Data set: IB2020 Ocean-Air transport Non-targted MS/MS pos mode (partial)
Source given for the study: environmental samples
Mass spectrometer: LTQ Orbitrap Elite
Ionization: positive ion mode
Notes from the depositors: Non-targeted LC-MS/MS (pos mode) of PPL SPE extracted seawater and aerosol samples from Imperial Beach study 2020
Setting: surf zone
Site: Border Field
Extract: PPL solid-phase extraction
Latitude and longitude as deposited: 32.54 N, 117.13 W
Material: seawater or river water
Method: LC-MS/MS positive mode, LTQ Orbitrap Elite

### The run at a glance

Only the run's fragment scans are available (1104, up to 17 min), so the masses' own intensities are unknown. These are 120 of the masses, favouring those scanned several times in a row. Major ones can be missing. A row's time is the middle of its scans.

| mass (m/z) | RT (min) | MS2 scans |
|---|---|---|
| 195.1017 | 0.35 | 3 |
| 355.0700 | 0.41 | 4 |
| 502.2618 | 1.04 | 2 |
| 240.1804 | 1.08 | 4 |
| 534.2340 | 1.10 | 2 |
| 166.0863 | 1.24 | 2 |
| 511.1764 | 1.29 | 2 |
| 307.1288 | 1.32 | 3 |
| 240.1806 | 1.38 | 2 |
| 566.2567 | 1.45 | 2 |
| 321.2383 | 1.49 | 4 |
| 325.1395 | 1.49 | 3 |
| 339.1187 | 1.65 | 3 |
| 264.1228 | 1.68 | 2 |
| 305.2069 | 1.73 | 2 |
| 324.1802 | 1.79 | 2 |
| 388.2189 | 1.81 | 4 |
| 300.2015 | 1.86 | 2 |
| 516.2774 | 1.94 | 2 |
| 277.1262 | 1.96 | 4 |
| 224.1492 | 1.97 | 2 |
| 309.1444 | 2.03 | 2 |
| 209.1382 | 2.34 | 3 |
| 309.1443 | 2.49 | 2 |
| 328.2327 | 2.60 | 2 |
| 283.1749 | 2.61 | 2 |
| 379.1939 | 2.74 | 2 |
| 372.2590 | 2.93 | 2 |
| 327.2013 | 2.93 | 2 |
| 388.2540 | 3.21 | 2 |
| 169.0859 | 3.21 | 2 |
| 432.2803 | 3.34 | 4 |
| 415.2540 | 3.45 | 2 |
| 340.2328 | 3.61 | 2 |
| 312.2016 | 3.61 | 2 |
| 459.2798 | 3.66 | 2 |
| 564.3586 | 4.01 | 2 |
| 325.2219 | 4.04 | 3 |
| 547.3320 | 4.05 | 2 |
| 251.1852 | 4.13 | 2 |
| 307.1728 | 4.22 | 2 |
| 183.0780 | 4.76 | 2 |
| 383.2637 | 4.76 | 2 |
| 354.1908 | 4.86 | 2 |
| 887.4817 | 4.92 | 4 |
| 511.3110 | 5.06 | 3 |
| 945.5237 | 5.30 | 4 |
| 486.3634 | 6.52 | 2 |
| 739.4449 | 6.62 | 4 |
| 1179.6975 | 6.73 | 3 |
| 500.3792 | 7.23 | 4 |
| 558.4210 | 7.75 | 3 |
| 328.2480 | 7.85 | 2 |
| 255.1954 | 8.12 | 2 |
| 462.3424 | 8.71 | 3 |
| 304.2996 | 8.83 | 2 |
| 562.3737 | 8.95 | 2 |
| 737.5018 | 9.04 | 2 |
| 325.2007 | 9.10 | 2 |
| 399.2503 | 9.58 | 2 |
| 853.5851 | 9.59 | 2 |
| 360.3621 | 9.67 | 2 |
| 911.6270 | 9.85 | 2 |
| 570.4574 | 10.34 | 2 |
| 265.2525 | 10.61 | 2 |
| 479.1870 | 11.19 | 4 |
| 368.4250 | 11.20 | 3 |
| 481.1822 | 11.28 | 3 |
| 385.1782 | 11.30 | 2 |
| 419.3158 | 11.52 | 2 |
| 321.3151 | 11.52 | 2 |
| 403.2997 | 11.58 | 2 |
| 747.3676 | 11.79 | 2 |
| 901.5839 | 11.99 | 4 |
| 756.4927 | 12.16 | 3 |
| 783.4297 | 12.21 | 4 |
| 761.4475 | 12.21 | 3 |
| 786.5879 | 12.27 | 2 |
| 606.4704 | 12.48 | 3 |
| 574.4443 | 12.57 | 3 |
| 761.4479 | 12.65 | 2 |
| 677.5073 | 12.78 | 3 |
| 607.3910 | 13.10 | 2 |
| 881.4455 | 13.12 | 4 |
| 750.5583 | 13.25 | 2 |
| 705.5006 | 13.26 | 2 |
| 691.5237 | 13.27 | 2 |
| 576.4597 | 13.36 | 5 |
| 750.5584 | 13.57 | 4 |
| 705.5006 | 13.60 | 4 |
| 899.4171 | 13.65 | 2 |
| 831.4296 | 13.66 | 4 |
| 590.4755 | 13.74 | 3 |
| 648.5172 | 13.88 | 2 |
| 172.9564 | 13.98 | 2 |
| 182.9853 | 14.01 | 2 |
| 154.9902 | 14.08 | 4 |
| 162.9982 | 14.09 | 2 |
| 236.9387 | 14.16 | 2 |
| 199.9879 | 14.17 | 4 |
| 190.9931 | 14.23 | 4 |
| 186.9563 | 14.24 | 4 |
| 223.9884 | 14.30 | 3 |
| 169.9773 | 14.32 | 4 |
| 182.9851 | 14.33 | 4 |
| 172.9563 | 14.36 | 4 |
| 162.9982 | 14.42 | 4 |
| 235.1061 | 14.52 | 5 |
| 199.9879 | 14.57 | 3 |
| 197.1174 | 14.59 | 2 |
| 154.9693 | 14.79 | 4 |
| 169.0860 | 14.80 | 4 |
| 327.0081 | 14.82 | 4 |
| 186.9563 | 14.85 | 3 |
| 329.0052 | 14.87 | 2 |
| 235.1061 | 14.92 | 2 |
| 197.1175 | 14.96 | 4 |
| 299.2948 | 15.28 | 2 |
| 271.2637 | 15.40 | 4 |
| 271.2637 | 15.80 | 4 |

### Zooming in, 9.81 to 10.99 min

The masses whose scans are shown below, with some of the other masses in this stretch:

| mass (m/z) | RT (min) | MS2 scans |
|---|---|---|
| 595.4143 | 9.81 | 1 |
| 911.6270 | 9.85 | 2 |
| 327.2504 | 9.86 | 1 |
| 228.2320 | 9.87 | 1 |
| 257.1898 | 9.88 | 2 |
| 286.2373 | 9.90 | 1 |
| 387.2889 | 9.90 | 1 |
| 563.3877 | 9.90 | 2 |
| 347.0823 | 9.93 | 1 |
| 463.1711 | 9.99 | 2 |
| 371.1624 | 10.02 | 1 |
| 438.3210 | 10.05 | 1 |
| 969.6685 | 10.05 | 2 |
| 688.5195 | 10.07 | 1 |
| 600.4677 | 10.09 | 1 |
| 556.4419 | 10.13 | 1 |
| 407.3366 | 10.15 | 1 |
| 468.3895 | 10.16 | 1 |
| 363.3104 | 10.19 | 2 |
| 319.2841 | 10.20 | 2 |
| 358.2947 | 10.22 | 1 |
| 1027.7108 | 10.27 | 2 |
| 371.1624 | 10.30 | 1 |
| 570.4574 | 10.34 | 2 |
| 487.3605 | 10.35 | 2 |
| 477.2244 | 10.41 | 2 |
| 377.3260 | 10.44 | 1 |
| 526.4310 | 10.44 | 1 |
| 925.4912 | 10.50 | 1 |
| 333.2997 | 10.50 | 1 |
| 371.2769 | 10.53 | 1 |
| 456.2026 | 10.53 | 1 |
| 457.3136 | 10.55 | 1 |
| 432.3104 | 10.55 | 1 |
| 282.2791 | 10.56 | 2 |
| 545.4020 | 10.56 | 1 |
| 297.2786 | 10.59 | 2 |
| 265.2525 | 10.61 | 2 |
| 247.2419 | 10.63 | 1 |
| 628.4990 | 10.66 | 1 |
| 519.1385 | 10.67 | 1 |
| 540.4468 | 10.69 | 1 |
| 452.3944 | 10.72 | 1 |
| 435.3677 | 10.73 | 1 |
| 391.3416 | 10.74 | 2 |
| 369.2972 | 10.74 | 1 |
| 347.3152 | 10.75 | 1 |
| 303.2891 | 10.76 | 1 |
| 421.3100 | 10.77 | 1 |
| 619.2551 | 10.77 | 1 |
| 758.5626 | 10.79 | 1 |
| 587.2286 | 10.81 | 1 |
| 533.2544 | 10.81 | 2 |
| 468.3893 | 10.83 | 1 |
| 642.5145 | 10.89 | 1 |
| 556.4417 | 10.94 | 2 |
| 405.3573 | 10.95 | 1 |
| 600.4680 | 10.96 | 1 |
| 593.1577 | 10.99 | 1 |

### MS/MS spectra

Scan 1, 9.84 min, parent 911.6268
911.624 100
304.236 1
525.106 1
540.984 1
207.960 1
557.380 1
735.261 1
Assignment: The ion is C45H92NaO16+. This ion alone may not settle the call.

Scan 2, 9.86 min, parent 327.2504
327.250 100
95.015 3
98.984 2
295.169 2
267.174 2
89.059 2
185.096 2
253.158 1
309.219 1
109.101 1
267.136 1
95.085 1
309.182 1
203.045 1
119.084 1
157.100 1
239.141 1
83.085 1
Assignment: The ion is C17H36NaO4+. This ion alone may not settle the call.

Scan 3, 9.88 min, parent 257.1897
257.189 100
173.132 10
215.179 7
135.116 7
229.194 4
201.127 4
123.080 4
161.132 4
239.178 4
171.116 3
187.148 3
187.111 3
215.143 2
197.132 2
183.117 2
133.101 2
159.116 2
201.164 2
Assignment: The ion is C18H25O+. Confidence 1.00.
Fragment ions:
  123.080 = C8H11O+
  133.101 = C10H13+
  135.116 = C10H15+
  159.116 = C12H15+ (C6H10O lost)
  161.132 = C12H17+ (C6H8O lost)
  171.116 = C13H15+ (C5H10O lost)
  173.132 = C13H17+ (C5H8O lost)
  183.117 = C14H15+ (C4H10O lost)
  187.111 = C13H15O+ (C5H10 lost)
  187.148 = C14H19+ (C4H6O lost)
  197.132 = C15H17+ (C3H8O lost)
  201.127 = C14H17O+ (C4H8 lost)
  201.164 = C15H21+ (C3H4O lost)
  215.179 = C16H23+ (C2H2O lost)
  229.194 = C17H25+ (CO lost)
  239.178 = C18H23+ (H2O lost)
  257.189 = C18H25O+ precursor

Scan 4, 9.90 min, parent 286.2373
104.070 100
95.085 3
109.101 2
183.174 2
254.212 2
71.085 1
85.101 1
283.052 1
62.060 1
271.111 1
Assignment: The ion is C16H32NO3+. Confidence 1.00.
Fragment ions:
  104.070 = C4H10NO2+

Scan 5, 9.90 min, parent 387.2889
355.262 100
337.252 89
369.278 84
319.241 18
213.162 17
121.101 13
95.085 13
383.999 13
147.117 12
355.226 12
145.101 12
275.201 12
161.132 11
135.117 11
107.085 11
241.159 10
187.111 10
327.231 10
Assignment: The ion is C25H39O3+. Confidence 1.00. Class: Steroids and steroid derivatives.
Fragment ions:
  95.085 = C7H11+
  107.085 = C8H11+
  121.101 = C9H13+
  135.117 = C10H15+
  145.101 = C11H13+
  147.117 = C11H15+
  161.132 = C12H17+
  187.111 = C13H15O+
  213.162 = C16H21+
  319.241 = C24H31+
  327.231 = C22H31O2+ (C3H8O lost)
  337.252 = C24H33O+
  355.262 = C24H35O2+ (CH4O lost)
  369.278 = C25H37O2+ (H2O lost)

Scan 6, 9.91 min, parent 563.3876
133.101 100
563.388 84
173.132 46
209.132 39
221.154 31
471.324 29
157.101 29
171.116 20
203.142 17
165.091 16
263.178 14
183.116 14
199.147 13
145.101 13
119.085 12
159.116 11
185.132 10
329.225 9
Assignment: Likely formula C40H50O2 ([M+H]+, ion C40H51O2+). Confidence 0.92.
Fragment ions:
  119.085 = C9H11+
  133.101 = C10H13+
  145.101 = C11H13+
  157.101 = C12H13+
  159.116 = C12H15+
  165.091 = C10H13O2+
  171.116 = C13H15+
  173.132 = C13H17+
  183.116 = C14H15+
  185.132 = C14H17+
  199.147 = C15H19+
  203.142 = C14H19O+
  209.132 = C16H17+
  221.154 = C14H21O2+
  263.178 = C20H23+
  329.225 = C25H29+
  471.324 = C33H43O2+ (C7H8 lost)
  563.388 = C40H51O2+ precursor

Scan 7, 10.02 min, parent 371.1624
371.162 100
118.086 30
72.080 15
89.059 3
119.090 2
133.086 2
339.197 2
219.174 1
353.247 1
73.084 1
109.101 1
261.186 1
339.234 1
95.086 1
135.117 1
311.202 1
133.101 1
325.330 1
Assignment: Small ions: 133.086 C6H13O3+, 118.086 C5H12NO2+, 89.059 C4H9O2+, 72.080 C4H10N+.

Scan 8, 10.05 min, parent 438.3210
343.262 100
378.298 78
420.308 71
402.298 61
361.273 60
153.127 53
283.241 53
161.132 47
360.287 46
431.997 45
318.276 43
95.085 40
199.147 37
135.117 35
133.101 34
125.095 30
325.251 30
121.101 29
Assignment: The ion is C25H44NO5+. Confidence 0.99.
Fragment ions:
  95.085 = C7H11+
  121.101 = C9H13+
  125.095 = C8H13O+
  133.101 = C10H13+
  135.117 = C10H15+
  153.127 = C10H17O+
  161.132 = C12H17+
  199.147 = C15H19+
  325.251 = C23H33O+
  343.262 = C23H35O2+
  361.273 = C23H37O3+ (C2H7NO2 lost)
  378.298 = C23H40NO3+ (C2H4O2 lost)
  402.298 = C25H40NO3+ (2 H2O lost)

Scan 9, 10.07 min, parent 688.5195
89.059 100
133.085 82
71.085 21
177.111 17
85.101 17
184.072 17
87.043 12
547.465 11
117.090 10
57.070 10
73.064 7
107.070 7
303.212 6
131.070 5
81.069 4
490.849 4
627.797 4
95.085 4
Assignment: [M+NH4]+ of C34H70O12; a weak lead is CCCCCCCCCCCCOCCOCCOCCOCCOCCOCCOCCOCCOCCOCCOCCO or something close to it. Confidence 0.55.
Fragment ions:
  57.070 = C4H9+
  71.085 = C5H11+
  73.064 = C4H9O+
  81.069 = C6H9+
  85.101 = C6H13+
  87.043 = C4H7O2+
  89.059 = C4H9O2+
  95.085 = C7H11+
  107.070 = C4H11O3+
  117.090 = C6H13O2+
  131.070 = C6H11O3+
  133.085 = C6H13O3+
  177.111 = C8H17O4+

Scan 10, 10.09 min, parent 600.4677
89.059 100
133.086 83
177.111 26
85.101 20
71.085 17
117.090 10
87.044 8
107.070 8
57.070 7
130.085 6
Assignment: The ion is C30H66NO10+. Confidence 1.00.
Fragment ions:
  57.070 = C4H9+
  71.085 = C5H11+
  85.101 = C6H13+
  87.044 = C4H7O2+
  89.059 = C4H9O2+
  107.070 = C4H11O3+
  117.090 = C6H13O2+
  133.086 = C6H13O3+
  177.111 = C8H17O4+

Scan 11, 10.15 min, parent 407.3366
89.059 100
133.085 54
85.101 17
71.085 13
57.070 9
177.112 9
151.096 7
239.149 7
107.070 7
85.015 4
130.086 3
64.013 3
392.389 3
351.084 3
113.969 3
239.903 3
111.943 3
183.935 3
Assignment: Level 3: C22H46O6 | [M+H]+ | Laureth-5 or isomer | CCCCCCCCCCCCOCCOCCOCCOCCOCCO Chain isomers are possible.
Fragment ions:
  57.070 = C4H9+
  71.085 = C5H11+
  85.101 = C6H13+
  151.096 = C6H15O4+
  239.149 = C10H23O6+

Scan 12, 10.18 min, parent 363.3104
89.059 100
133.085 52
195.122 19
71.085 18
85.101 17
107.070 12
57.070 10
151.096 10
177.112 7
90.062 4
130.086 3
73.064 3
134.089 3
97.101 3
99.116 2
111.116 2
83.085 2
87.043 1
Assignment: Putatively 3,6,9,12-Tetraoxatetracosan-1-ol (C20H42O5, [M+H]+): CCCCCCCCCCCCOCCOCCOCCOCCO The spectrum does not place double bonds or branches.
Fragment ions:
  57.070 = C4H9+
  71.085 = C5H11+
  73.064 = C4H9O+
  83.085 = C6H11+
  85.101 = C6H13+
  87.043 = C4H7O2+
  97.101 = C7H13+
  99.116 = C7H15+
  107.070 = C4H11O3+
  111.116 = C8H15+
  151.096 = C6H15O4+
  195.122 = C8H19O5+

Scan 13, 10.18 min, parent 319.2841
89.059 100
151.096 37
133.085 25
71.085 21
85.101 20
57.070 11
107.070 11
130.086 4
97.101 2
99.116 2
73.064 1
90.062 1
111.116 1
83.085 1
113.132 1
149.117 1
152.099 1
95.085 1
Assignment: Level 2: Triethylene Glycol Monododecyl Ether | C18H38O4 | [M+H]+ | CCCCCCCCCCCCOCCOCCOCCO Branching and double-bond position are not determined by this spectrum.
Fragment ions:
  57.070 = C4H9+
  71.085 = C5H11+
  73.064 = C4H9O+
  85.101 = C6H13+
  97.101 = C7H13+
  99.116 = C7H15+
  107.070 = C4H11O3+
  151.096 = C6H15O4+

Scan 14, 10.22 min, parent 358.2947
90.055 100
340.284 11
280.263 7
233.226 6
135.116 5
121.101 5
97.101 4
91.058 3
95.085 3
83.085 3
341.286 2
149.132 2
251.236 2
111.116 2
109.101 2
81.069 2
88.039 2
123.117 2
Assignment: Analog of 2-(3-hydroxyheptadecanamido)acetic acid (CCCCCCCCCCCCCCC(O)CC(=O)NCC(=O)O); mass difference +14.0157, +CH2. That gives C20H39NO4 ([M+H]+). Suggests one more CH2 (methylated form or homolog). Treat the relationship as a lead only.
Fragment ions:
  81.069 = C6H9+
  83.085 = C6H11+
  90.055 = C3H8NO2+
  95.085 = C7H11+
  97.101 = C7H13+
  109.101 = C8H13+
  111.116 = C8H15+
  121.101 = C9H13+
  123.117 = C9H15+
  135.116 = C10H15+
  149.132 = C11H17+
  233.226 = C17H29+
  251.236 = C17H31O+
  280.263 = C18H34NO+ (C2H6O3 lost)
  340.284 = C20H38NO3+ (H2O lost)

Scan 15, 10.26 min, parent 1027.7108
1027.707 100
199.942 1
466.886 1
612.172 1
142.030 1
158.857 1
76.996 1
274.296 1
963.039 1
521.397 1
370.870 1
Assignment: Best ion formula, uncertain: C51H104NaO18+. This ion alone may not settle the call.

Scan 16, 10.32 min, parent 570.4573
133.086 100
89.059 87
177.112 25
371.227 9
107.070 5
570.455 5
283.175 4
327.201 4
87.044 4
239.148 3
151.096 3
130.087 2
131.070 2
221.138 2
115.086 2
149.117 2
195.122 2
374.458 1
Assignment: Likely formula C29H60O9 ([M+NH4]+, ion C29H64NO9+). Confidence 0.95. Class: Organooxygen compounds.
Fragment ions:
  89.059 = C4H9O2+
  107.070 = C4H11O3+
  133.086 = C6H13O3+
  177.112 = C8H17O4+
  283.175 = C12H27O7+
  371.227 = C16H35O9+
  570.455 = C29H64NO9+ precursor
Structure candidates for C29H60O9 [M+NH4]+, most likely first:
  CCCCCCCCCCCC(C)OCCOCCOCCOCCOCCOCCOCCOCCO, p=26%
  CCCCCCCCCCCCCOCCOCCOCCOCCOCCOCCOCCOCCO, p=14%
  CCCCCCCCCCC(CC)OCCOCCOCCOCCOCCOCCOCCOCCO (in silico), p=4%
  CCCCCCC(CCCCCC)OCCOCCOCCOCCOCCOCCOCCOCCO (in silico), p=3%
  something else, p=53%

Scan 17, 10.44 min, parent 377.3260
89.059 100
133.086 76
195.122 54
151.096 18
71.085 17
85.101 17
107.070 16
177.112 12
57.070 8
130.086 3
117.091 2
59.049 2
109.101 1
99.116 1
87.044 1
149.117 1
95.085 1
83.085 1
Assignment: [M+H]+ of C21H44O5; a weak lead is 2-[2-[2-(2-tridecoxyethoxy)ethoxy]ethoxy]ethanol, CCCCCCCCCCCCCOCCOCCOCCOCCO or something close to it. Confidence 0.61.
Fragment ions:
  57.070 = C4H9+
  71.085 = C5H11+
  85.101 = C6H13+
  107.070 = C4H11O3+
  151.096 = C6H15O4+
  195.122 = C8H19O5+

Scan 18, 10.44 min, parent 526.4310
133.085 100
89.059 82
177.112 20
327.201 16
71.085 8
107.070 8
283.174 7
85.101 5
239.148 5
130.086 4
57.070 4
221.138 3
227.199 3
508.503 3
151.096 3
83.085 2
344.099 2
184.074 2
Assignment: Likely formula C27H56O8 ([M+NH4]+, ion C27H60NO8+). Confidence 0.97. Class: Organooxygen compounds.
Fragment ions:
  71.085 = C5H11+
  85.101 = C6H13+
  107.070 = C4H11O3+
  239.148 = C10H23O6+
  283.174 = C12H27O7+
  327.201 = C14H31O8+
Structure candidates for C27H56O8 [M+NH4]+, most likely first:
  CCCCCCCCCCCCCOCCOCCOCCOCCOCCOCCOCCO, p=19%
  CCCCCCCCCCCC(C)OCCOCCOCCOCCOCCOCCOCCO (in silico), p=10%
  something else, p=71%

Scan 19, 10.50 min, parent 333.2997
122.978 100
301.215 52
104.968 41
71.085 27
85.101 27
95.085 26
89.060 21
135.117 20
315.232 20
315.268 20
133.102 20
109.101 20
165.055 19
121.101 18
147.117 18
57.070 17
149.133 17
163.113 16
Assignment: The ion is C19H41O4+. A better scan would help confirm this.

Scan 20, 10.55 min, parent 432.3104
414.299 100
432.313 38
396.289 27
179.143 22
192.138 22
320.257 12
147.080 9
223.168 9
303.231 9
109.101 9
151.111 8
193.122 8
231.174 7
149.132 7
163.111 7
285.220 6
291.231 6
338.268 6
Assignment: The ion is C26H42NO4+. Confidence 0.99.
Fragment ions:
  109.101 = C8H13+
  147.080 = C10H11O+
  149.132 = C11H17+
  151.111 = C10H15O+
  163.111 = C11H15O+
  179.143 = C12H19O+
  192.138 = C12H18NO+
  193.122 = C12H17O2+
  223.168 = C14H23O2+
  231.174 = C16H23O+
  285.220 = C20H29O+
  291.231 = C19H31O2+
  303.231 = C20H31O2+
  320.257 = C20H34NO2+
  338.268 = C20H36NO3+ (C6H6O lost)
  396.289 = C26H38NO2+ (2 H2O lost)
  414.299 = C26H40NO3+ (H2O lost)
  432.313 = C26H42NO4+ precursor

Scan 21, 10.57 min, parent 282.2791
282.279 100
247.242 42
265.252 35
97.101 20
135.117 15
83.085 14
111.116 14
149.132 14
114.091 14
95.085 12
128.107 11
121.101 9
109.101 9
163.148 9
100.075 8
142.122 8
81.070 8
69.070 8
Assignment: Tentatively the lipid FA 18:1 amide (C18H35NO, [M+H]+). Confidence 0.51.
Fragment ions:
  69.070 = C5H9+
  81.070 = C6H9+
  83.085 = C6H11+
  95.085 = C7H11+
  97.101 = C7H13+
  100.075 = C5H10NO+
  109.101 = C8H13+
  111.116 = C8H15+
  114.091 = C6H12NO+
  121.101 = C9H13+
  128.107 = C7H14NO+
  135.117 = C10H15+
  142.122 = C8H16NO+
  149.132 = C11H17+
  247.242 = C18H31+ (H2O + NH3 lost)
  265.252 = C18H33O+ (NH3 lost)
  282.279 = C18H36NO+ precursor

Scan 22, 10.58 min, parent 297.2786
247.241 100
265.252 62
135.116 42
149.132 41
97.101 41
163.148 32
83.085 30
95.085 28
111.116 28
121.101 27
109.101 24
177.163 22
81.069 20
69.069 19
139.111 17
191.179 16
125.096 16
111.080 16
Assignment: Likely formula C19H36O2 ([M+H]+, ion C19H37O2+). Confidence 0.96.
Fragment ions:
  69.069 = C5H9+
  81.069 = C6H9+
  83.085 = C6H11+
  95.085 = C7H11+
  97.101 = C7H13+
  109.101 = C8H13+
  111.080 = C7H11O+
  111.116 = C8H15+
  121.101 = C9H13+
  125.096 = C8H13O+
  135.116 = C10H15+
  139.111 = C9H15O+
  149.132 = C11H17+
  163.148 = C12H19+
  247.241 = C18H31+
  265.252 = C18H33O+ (CH4O lost)

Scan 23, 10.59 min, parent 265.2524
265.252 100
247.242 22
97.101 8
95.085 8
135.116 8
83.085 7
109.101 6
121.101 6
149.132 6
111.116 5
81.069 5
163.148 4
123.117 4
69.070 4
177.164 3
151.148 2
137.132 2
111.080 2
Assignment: Appears at about the same time as scan 21, and the two masses fit one molecule, C18H35NO, as [M+H]+ there and [M+H-NH3]+ here. The ion is then C18H33O+.
Fragment ions:
  69.070 = C5H9+
  81.069 = C6H9+
  83.085 = C6H11+
  95.085 = C7H11+
  97.101 = C7H13+
  109.101 = C8H13+
  111.080 = C7H11O+
  111.116 = C8H15+
  121.101 = C9H13+
  123.117 = C9H15+
  135.116 = C10H15+
  137.132 = C10H17+
  149.132 = C11H17+
  151.148 = C11H19+
  163.148 = C12H19+
  177.164 = C13H21+ (C5H12O lost)
  247.242 = C18H31+ (H2O lost)
  265.252 = C18H33O+ precursor

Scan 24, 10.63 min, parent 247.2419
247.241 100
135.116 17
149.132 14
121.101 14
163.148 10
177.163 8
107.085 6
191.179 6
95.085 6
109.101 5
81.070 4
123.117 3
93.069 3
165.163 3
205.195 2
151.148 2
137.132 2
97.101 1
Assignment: The ion is C18H31+. May be an in-source fragment. Confidence 1.00.
Fragment ions:
  81.070 = C6H9+
  93.069 = C7H9+
  95.085 = C7H11+
  97.101 = C7H13+
  107.085 = C8H11+
  109.101 = C8H13+
  121.101 = C9H13+
  123.117 = C9H15+
  135.116 = C10H15+
  137.132 = C10H17+
  149.132 = C11H17+ (C7H14 lost)
  151.148 = C11H19+ (C7H12 lost)
  163.148 = C12H19+ (C6H12 lost)
  165.163 = C12H21+ (C6H10 lost)
  177.163 = C13H21+ (C5H10 lost)
  191.179 = C14H23+ (C4H8 lost)
  205.195 = C15H25+ (C3H6 lost)
  247.241 = C18H31+ precursor

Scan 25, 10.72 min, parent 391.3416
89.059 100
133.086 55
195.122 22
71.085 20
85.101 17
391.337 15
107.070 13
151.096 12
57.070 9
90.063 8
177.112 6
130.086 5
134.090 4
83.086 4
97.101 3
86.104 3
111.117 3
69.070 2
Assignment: [M+H]+ of C22H46O5; a weak lead is 2-[2-[2-(2-tetradecoxyethoxy)ethoxy]ethoxy]ethanol, CCCCCCCCCCCCCCOCCOCCOCCOCCO or something close to it. Confidence 0.70.
Fragment ions:
  57.070 = C4H9+
  71.085 = C5H11+
  85.101 = C6H13+
  107.070 = C4H11O3+
  151.096 = C6H15O4+
  195.122 = C8H19O5+
  391.337 = C22H47O5+ precursor

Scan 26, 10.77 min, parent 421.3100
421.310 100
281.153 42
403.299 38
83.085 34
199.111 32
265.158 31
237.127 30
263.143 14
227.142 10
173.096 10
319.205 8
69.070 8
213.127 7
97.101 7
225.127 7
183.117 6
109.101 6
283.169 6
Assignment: The ion is C29H41O2+. Confidence 0.94.
Fragment ions:
  69.070 = C5H9+
  83.085 = C6H11+
  97.101 = C7H13+
  109.101 = C8H13+
  173.096 = C12H13O+
  183.117 = C14H15+
  199.111 = C14H15O+
  213.127 = C15H17O+
  225.127 = C16H17O+
  227.142 = C16H19O+
  237.127 = C17H17O+
  263.143 = C19H19O+
  265.158 = C19H21O+
  281.153 = C19H21O2+
  283.169 = C19H23O2+
  319.205 = C23H27O+
  403.299 = C29H39O+ (H2O lost)
  421.310 = C29H41O2+ precursor

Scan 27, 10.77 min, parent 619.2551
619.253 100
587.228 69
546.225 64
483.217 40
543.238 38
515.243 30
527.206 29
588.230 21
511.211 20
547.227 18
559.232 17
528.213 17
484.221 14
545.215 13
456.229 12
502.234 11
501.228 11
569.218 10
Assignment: Likely formula C36H34N4O6 ([M+H]+, ion C36H35N4O6+). Confidence 0.97.
Fragment ions:
  483.217 = C32H27N4O+
  501.228 = C32H29N4O2+
  515.243 = C33H31N4O2+
  527.206 = C33H27N4O3+ (C3H8O3 lost)
  528.213 = C30H30N3O6+ (C6H5N lost)
  545.215 = C33H29N4O4+ (C3H6O2 lost)
  546.225 = C35H32NO5+ (CH3N3O lost)
  559.232 = C34H31N4O4+ (C2H4O2 lost)
  569.218 = C35H29N4O4+
  587.228 = C35H31N4O5+ (CH4O lost)
  619.253 = C36H35N4O6+ precursor

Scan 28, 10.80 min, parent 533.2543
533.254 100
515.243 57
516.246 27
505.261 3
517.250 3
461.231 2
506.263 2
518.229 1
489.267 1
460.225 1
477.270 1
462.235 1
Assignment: Best ion formula, uncertain: C33H33N4O3+. Confidence 0.60.
Fragment ions:
  515.243 = C33H31N4O2+ (H2O lost)
  533.254 = C33H33N4O3+ precursor

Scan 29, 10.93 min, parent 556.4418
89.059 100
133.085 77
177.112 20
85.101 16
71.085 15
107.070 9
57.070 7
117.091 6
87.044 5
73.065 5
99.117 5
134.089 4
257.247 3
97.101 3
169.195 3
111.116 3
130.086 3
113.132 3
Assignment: [M+NH4]+ of C28H58O9; a weak lead is Octaethylene glycol monododecyl ether, CCCCCCCCCCCCOCCOCCOCCOCCOCCOCCOCCOCCO or something close to it. Confidence 0.56.
Fragment ions:
  57.070 = C4H9+
  71.085 = C5H11+
  73.065 = C4H9O+
  85.101 = C6H13+
  87.044 = C4H7O2+
  89.059 = C4H9O2+
  99.117 = C7H15+
  107.070 = C4H11O3+
  117.091 = C6H13O2+
  133.085 = C6H13O3+
  177.112 = C8H17O4+

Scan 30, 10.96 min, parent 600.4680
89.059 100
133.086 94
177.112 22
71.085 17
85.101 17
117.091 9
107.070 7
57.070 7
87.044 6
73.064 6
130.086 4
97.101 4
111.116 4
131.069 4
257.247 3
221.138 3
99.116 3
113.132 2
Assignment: [M+NH4]+, C30H62O10, CCCCCCCCCCCCOCCOCCOCCOCCOCCOCCOCCOCCOCCO, Polidocanol [level 2] Branching and double-bond position are not determined by this spectrum.
Fragment ions:
  57.070 = C4H9+
  71.085 = C5H11+
  73.064 = C4H9O+
  85.101 = C6H13+
  87.044 = C4H7O2+
  89.059 = C4H9O2+
  97.101 = C7H13+
  99.116 = C7H15+
  107.070 = C4H11O3+
  111.116 = C8H15+
  113.132 = C8H17+
  117.091 = C6H13O2+
  131.069 = C6H11O3+
  133.086 = C6H13O3+
  177.112 = C8H17O4+
  221.138 = C10H21O5+
  257.247 = C16H33O2+

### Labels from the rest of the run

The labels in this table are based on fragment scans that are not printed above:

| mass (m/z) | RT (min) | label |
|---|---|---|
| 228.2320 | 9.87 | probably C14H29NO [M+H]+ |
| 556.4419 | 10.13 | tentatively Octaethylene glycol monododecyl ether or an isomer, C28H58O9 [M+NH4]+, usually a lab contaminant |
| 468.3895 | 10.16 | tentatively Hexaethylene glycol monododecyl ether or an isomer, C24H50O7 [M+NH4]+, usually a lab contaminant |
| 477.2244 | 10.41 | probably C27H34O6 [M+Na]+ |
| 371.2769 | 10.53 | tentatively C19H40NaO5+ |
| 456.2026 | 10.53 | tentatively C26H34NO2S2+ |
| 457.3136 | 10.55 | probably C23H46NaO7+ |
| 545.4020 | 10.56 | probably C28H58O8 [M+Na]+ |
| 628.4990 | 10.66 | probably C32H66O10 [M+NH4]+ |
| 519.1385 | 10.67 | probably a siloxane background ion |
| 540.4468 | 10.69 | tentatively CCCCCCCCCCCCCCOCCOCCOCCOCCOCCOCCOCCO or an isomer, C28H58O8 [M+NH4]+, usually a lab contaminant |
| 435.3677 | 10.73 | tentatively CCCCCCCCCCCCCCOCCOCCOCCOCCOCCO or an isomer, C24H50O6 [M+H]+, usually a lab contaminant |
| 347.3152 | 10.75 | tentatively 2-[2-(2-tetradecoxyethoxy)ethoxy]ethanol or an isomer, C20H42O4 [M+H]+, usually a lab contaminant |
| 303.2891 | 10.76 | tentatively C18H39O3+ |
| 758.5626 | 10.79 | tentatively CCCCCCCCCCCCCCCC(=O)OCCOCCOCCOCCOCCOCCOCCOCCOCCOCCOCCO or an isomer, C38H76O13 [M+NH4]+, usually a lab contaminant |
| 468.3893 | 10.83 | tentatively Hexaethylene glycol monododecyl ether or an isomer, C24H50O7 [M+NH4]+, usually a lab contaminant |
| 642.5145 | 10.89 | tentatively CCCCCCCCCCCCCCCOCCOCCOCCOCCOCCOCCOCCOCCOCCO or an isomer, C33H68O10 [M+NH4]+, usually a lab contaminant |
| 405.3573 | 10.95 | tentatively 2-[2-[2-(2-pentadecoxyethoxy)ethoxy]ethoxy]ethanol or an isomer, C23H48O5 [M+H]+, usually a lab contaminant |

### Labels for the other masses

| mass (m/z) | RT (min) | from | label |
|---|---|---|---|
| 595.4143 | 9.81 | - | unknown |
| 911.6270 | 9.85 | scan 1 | probably C45H92NaO16+ |
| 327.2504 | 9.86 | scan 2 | probably C17H36NaO4+ |
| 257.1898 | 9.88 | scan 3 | C18H25O+ |
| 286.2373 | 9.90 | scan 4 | C16H32NO3+ |
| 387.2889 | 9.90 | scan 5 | C25H39O3+ |
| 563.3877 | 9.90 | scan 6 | probably C40H50O2 [M+H]+ |
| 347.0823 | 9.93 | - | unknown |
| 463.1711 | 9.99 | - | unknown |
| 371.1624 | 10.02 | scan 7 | unknown |
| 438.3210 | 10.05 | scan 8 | C25H44NO5+ |
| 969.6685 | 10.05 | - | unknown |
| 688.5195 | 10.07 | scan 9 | tentatively CCCCCCCCCCCCOCCOCCOCCOCCOCCOCCOCCOCCOCCOCCOCCO or an isomer, C34H70O12 [M+NH4]+, usually a lab contaminant |
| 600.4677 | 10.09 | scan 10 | C30H66NO10+ |
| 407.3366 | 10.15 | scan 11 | tentatively Laureth-5 or an isomer, C22H46O6 [M+H]+, usually a lab contaminant |
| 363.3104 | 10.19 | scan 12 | putatively 3,6,9,12-Tetraoxatetracosan-1-ol or an isomer, C20H42O5 [M+H]+, usually a lab contaminant |
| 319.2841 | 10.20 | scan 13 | putatively Triethylene Glycol Monododecyl Ether or an isomer, C18H38O4 [M+H]+, usually a lab contaminant |
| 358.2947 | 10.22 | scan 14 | probably C20H39NO4 [M+H]+ |
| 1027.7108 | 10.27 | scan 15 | tentatively C51H104NaO18+ |
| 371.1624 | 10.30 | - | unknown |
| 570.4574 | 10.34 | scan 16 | probably C29H60O9 [M+NH4]+ |
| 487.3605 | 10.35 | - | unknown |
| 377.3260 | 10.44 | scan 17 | tentatively 2-[2-[2-(2-tridecoxyethoxy)ethoxy]ethoxy]ethanol or an isomer, C21H44O5 [M+H]+, usually a lab contaminant |
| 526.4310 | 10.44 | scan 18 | probably C27H56O8 [M+NH4]+ |
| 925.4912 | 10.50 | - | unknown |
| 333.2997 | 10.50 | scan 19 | probably C19H41O4+ |
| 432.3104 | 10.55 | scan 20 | C26H42NO4+ |
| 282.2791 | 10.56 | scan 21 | tentatively FA 18:1 amide, C18H35NO [M+H]+, usually a lab contaminant |
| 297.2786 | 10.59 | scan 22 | probably C19H36O2 [M+H]+ |
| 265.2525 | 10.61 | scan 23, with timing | probably [M+H-NH3]+ of the molecule that gives 282.2791 (tentatively FA 18:1 amide), usually a lab contaminant |
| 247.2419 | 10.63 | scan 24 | C18H31+ |
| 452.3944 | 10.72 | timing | probably [M+NH4]+ of the molecule that gives 435.3677 (tentatively CCCCCCCCCCCCCCOCCOCCOCCOCCOCCO or an isomer), usually a lab contaminant |
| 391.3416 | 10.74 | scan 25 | tentatively 2-[2-[2-(2-tetradecoxyethoxy)ethoxy]ethoxy]ethanol or an isomer, C22H46O5 [M+H]+, usually a lab contaminant |
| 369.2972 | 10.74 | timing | probably [M+Na]+ of the molecule that gives 347.3152 (tentatively 2-[2-(2-tetradecoxyethoxy)ethoxy]ethanol or an isomer), usually a lab contaminant |
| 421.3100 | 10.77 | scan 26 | C29H41O2+ |
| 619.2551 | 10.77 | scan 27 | probably C36H34N4O6 [M+H]+ |
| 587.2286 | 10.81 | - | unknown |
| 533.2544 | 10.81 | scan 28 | tentatively C33H33N4O3+ |
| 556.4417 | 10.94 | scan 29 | tentatively Octaethylene glycol monododecyl ether or an isomer, C28H58O9 [M+NH4]+, usually a lab contaminant |
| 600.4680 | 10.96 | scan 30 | putatively Polidocanol or an isomer, C30H62O10 [M+NH4]+, usually a lab contaminant |
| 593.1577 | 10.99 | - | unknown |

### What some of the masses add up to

- At 10.56 min, 2 masses probably come from one molecule, tentatively FA 18:1 amide (C18H35NO), usually a lab contaminant: 282.2791 [M+H]+ and 265.2525 [M+H-NH3]+.
- At 10.73 min, 2 masses probably come from one molecule, tentatively CCCCCCCCCCCCCCOCCOCCOCCOCCOCCO or an isomer (C24H50O6), usually a lab contaminant: 435.3677 [M+H]+ and 452.3944 [M+NH4]+.
- At 10.75 min, 2 masses probably come from one molecule, tentatively 2-[2-(2-tetradecoxyethoxy)ethoxy]ethanol or an isomer (C20H42O4), usually a lab contaminant: 347.3152 [M+H]+ and 369.2972 [M+Na]+.